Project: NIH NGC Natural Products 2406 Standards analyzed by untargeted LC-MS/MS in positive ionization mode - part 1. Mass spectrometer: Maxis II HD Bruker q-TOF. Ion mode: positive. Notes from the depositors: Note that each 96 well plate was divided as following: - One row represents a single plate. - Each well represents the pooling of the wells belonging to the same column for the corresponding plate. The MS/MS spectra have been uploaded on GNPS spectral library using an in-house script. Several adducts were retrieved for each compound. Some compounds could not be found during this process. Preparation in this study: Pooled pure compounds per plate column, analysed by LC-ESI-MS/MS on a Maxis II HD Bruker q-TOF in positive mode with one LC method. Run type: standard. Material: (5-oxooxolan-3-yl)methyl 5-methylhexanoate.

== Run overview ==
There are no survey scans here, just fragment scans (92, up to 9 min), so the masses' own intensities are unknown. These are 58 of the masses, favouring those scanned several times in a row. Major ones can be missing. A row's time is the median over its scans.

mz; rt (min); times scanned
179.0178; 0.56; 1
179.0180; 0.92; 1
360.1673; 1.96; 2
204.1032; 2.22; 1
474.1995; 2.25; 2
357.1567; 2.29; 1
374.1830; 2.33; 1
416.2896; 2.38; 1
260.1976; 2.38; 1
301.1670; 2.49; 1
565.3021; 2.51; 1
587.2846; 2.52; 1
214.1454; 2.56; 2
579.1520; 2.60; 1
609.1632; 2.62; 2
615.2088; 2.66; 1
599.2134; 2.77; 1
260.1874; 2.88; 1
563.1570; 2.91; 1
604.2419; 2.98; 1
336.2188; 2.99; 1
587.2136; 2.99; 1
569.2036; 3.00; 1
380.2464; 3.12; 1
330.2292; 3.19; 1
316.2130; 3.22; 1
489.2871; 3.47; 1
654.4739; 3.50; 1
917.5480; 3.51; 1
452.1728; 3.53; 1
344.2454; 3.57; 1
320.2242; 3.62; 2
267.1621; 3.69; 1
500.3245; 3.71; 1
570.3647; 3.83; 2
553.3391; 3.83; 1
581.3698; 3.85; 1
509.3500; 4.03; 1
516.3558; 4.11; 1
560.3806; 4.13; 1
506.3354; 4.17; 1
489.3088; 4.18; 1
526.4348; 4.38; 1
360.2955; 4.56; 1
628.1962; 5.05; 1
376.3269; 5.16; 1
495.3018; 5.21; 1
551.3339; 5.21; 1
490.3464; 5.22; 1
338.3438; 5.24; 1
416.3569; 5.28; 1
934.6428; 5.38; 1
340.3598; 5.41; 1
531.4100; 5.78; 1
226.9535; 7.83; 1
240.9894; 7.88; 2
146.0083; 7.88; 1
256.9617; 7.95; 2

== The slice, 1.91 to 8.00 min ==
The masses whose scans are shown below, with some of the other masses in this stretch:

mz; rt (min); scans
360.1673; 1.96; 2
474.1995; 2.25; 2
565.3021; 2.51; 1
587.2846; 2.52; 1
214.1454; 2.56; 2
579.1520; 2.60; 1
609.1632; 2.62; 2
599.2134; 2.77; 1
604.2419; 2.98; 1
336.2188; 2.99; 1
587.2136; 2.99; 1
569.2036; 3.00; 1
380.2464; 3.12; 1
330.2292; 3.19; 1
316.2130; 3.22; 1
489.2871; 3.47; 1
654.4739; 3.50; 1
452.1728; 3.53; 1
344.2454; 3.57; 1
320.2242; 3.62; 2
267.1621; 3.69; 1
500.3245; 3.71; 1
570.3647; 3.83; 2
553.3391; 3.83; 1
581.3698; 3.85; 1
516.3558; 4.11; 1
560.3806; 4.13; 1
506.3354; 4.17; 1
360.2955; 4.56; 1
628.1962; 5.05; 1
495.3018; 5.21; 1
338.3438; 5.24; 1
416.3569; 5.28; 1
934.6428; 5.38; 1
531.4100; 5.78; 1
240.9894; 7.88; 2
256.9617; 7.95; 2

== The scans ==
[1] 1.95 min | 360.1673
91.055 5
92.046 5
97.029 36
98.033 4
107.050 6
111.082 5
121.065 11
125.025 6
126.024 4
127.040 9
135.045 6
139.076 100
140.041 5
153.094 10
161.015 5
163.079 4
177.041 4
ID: Tentative composition C16H26NO8+.
Peaks: 139.076 C8H11O2+; 135.045 C8H7O2+; 127.040 C6H7O3+; 125.025 C6H5O3+; 121.065 C8H9O+; 111.082 C7H11O+; 107.050 C7H7O+; 97.029 C5H5O2+; 91.055 C7H7+

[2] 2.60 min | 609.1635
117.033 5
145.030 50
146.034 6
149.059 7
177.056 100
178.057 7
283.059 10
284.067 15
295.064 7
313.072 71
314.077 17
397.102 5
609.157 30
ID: Likely formula C31H28O13 ([M+H]+, ion C31H29O13+).
Candidates for C31H28O13 [M+H]+, with the chance of each: COc1cc(C=CC(=O)OC2C(c3c(O)cc(O)c4c(=O)cc(-c5ccc(O)cc5)oc34)OC(CO)C(O)C2O)ccc1O (26%); Vitexin 2''-O-(E)-ferulate, COc1cc(C=CC(=O)OC2C(c3c(O)cc4oc(-c5ccc(O)cc5)cc(=O)c4c3O)OC(CO)C(O)C2O)ccc1O (7%); not listed (67%)
Peaks: 609.157 C31H29O13+ (precursor); 313.072 C17H13O6+; 295.064 C10H15O10+; 283.059 C16H11O5+; 177.056 C10H9O3+; 149.059 C9H9O2+; 145.030 C9H5O2+; 117.033 C8H5O+

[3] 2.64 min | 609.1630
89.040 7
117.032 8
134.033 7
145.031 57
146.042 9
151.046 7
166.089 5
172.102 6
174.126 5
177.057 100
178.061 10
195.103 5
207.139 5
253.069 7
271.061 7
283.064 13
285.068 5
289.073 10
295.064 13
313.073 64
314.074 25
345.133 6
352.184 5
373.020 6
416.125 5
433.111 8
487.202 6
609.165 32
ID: Composition C31H29O13+; not identified further.

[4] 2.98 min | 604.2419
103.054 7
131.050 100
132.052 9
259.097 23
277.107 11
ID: Likely CC1OC(OCC2OC(OC(=O)C=Cc3ccccc3)C(O)C(O)C2O)C(OC(=O)C=Cc2ccccc2)C(O)C1O or a close isomer (C30H34O12, [M+NH4]+). Likely class: Cinnamic acids and derivatives.
Candidates for C30H34O12 [M+NH4]+, with the chance of each: CC1OC(OCC2OC(OC(=O)C=Cc3ccccc3)C(O)C(O)C2O)C(OC(=O)C=Cc2ccccc2)C(O)C1O (16%); not listed (84%)
Peaks: 277.107 C15H17O5+; 259.097 C15H15O4+; 131.050 C9H7O+; 103.054 C8H7+

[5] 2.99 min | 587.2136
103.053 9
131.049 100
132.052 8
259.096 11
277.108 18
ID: Appears at about the same time as scan 4, and together they fit one molecule, C30H34O12, as [M+NH4]+ there and [M+H]+ here. Likely CC1OC(OCC2OC(OC(=O)C=Cc3ccccc3)C(O)C(O)C2O)C(OC(=O)C=Cc2ccccc2)C(O)C1O or a close isomer (C30H34O12, [M+H]+). Likely class: Prenol lipids.
Candidates for C30H34O12 [M+H]+, with the chance of each: CC1OC(OCC2OC(OC(=O)C=Cc3ccccc3)C(O)C(O)C2O)C(OC(=O)C=Cc2ccccc2)C(O)C1O (9%); CC1OC(OCC2OC(OC(=O)C=Cc3ccccc3)C(O)C(O)C2O)C(O)C(OC(=O)C=Cc2ccccc2)C1O (4%); not listed (87%)
Peaks: 277.108 C15H17O5+; 259.096 C15H15O4+; 131.049 C9H7O+; 103.053 C8H7+

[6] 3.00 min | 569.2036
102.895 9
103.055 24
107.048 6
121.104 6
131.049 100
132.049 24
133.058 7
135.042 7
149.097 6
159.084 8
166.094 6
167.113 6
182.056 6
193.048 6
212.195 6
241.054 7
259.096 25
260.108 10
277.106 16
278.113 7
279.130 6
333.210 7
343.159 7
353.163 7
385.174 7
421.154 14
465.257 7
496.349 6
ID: Elutes with scan 4, and together they fit one molecule, C30H34O12, as [M+NH4]+ there and [M+H-H2O]+ here. So this ion is probably C30H33O11+.
Peaks: 421.154 C21H25O9+; 353.163 C18H25O7+; 277.106 C15H17O5+; 259.096 C15H15O4+; 241.054 C7H13O9+; 193.048 C10H9O4+; 149.097 C10H13O+; 131.049 C9H7O+; 107.048 C7H7O+; 103.055 C8H7+

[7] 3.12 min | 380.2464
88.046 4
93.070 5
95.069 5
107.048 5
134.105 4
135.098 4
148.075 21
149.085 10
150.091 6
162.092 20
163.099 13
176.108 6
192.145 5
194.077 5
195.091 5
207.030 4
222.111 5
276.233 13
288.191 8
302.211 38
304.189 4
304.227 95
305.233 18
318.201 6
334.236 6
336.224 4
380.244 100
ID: Tentative composition C21H34NO5+.
Peaks: 380.244 C21H34NO5+ (precursor); 334.236 C20H32NO3+ loss of CH2O2; 304.227 C19H30NO2+ loss of C2H4O3; 304.189 C18H26NO3+ loss of C3H8O2; 302.211 C19H28NO2+ loss of C2H6O3; 276.233 C18H30NO+; 222.111 C12H16NO3+; 207.030 C10H7O5+; 176.108 C11H14NO+; 162.092 C10H12NO+; 150.091 C9H12NO+; 148.075 C9H10NO+; 107.048 C7H7O+; 93.070 C7H9+

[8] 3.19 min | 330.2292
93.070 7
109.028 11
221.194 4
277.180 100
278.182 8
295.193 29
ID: Tentative composition C17H32NO5+.
Peaks: 295.193 C17H27O4+ loss of H2O + NH3; 277.180 C17H25O3+ loss of 2 H2O + NH3; 109.028 C6H5O2+; 93.070 C7H9+

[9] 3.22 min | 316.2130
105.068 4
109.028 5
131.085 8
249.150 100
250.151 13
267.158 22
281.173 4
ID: Tentative composition C16H30NO5+.
Peaks: 281.173 C16H25O4+ loss of H2O + NH3; 267.158 C15H23O4+; 249.150 C15H21O3+; 131.085 C10H11+; 109.028 C6H5O2+; 105.068 C8H9+

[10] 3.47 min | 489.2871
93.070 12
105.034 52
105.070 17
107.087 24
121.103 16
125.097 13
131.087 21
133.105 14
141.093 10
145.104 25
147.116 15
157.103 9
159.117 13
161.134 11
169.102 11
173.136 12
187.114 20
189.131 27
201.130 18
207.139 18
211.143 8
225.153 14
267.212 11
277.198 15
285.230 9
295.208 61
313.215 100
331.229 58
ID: Tentative composition C28H41O7+.
Peaks: 331.229 C21H31O3+; 313.215 C21H29O2+; 267.212 C20H27+; 207.139 C13H19O2+; 201.130 C14H17O+; 187.114 C13H15O+; 169.102 C13H13+; 161.134 C12H17+; 159.117 C12H15+; 157.103 C12H13+; 147.116 C11H15+; 131.087 C10H11+; 125.097 C8H13O+; 121.103 C9H13+; 107.087 C8H11+; 105.070 C8H9+; 105.034 C7H5O+; 93.070 C7H9+

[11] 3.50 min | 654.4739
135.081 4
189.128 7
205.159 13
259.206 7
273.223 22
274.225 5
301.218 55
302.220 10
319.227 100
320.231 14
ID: Tentative composition C40H64NO6+.
Peaks: 319.227 C20H31O3+; 301.218 C20H29O2+; 273.223 C19H29O+; 259.206 C18H27O+; 205.159 C14H21O+; 189.128 C13H17O+; 135.081 C9H11O+

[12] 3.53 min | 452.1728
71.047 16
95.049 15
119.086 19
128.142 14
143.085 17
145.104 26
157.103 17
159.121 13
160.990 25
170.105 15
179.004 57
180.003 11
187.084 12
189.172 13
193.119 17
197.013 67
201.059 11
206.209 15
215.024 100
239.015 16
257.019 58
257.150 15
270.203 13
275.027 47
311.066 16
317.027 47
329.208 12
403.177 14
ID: Tentative composition C25H26NO7+. This scan alone may not settle the call. Some main peaks are unassigned, so the spectrum may be mixed.

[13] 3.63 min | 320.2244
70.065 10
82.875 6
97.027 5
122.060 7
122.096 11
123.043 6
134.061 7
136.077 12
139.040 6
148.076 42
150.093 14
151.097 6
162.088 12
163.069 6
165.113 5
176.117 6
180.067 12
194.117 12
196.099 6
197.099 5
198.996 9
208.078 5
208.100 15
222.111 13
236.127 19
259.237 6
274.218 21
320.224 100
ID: Tentative composition C19H30NO3+.
Peaks: 320.224 C19H30NO3+ (precursor); 274.218 C18H28NO+ loss of CH2O2; 236.127 C13H18NO3+ loss of C6H12; 222.111 C12H16NO3+ loss of C7H14; 194.117 C11H16NO2+; 180.067 C9H10NO3+; 148.076 C9H10NO+; 139.040 C7H7O3+; 136.077 C8H10NO+; 134.061 C8H8NO+; 123.043 C7H7O2+; 122.096 C8H12N+; 122.060 C7H8NO+; 97.027 C5H5O2+; 70.065 C4H8N+

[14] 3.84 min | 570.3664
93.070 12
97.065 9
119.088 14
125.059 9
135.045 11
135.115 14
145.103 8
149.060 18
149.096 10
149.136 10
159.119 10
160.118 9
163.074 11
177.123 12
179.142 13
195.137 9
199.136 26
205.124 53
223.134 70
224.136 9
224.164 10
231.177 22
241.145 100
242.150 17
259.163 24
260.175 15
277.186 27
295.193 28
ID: Tentative composition C30H52NO9+. This scan alone may not settle the call.
Peaks: 295.193 C17H27O4+; 241.145 C13H21O4+; 231.177 C16H23O+; 224.164 C13H22NO2+; 223.134 C13H19O3+; 205.124 C13H17O2+; 195.137 C12H19O2+; 179.142 C12H19O+; 163.074 C10H11O2+; 149.096 C10H13O+; 149.060 C9H9O2+; 135.115 C10H15+; 135.045 C8H7O2+; 125.059 C7H9O2+; 97.065 C6H9O+; 93.070 C7H9+

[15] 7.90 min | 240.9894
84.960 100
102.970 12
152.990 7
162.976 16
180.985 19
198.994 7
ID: Reads as inorganic or metal-containing ion.

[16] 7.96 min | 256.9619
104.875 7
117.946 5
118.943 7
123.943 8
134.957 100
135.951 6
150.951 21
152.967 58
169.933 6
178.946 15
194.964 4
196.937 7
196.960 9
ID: Reads as inorganic or metal-containing ion.

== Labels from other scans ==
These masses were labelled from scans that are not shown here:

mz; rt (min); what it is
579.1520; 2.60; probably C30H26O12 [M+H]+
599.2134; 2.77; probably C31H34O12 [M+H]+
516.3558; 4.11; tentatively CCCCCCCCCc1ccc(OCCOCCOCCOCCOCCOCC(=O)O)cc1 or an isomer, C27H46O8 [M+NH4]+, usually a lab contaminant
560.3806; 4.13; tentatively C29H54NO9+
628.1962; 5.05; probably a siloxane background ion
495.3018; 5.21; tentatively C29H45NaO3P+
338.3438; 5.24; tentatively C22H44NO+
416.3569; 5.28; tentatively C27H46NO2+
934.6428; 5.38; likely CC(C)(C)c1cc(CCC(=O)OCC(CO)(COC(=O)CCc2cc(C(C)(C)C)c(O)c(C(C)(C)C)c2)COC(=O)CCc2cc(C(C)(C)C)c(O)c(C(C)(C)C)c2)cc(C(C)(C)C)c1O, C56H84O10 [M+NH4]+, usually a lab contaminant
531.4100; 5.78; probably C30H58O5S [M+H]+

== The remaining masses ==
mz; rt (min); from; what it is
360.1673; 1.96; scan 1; tentatively C16H26NO8+
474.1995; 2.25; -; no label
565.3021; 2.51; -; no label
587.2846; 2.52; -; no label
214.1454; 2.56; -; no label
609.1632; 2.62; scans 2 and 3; probably C31H28O13 [M+H]+
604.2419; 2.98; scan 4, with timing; probably [M+NH4]+ of the molecule that gives 587.2136 (C30H34O12)
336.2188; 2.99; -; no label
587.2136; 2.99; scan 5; likely CC1OC(OCC2OC(OC(=O)C=Cc3ccccc3)C(O)C(O)C2O)C(OC(=O)C=Cc2ccccc2)C(O)C1O or an isomer, C30H34O12 [M+H]+
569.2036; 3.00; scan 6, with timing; probably [M+H-H2O]+ of the molecule that gives 587.2136 (C30H34O12)
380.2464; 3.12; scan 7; tentatively C21H34NO5+
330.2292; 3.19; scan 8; tentatively C17H32NO5+
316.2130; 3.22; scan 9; tentatively C16H30NO5+
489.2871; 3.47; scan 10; tentatively C28H41O7+
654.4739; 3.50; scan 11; tentatively C40H64NO6+
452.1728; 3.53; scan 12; tentatively C25H26NO7+ (the spectrum may be mixed)
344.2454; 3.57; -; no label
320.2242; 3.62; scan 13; tentatively C19H30NO3+
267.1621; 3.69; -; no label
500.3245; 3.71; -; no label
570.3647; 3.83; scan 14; tentatively C30H52NO9+
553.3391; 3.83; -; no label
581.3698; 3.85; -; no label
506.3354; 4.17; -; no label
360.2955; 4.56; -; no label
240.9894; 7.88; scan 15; probably an inorganic or metal-containing ion
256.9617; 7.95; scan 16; probably an inorganic or metal-containing ion

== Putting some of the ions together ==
- At 2.99 min, 3 masses probably come from one molecule, likely CC1OC(OCC2OC(OC(=O)C=Cc3ccccc3)C(O)C(O)C2O)C(OC(=O)C=Cc2ccccc2)C(O)C1O or an isomer (C30H34O12): 587.2136 [M+H]+, 604.2419 [M+NH4]+ and 569.2036 [M+H-H2O]+.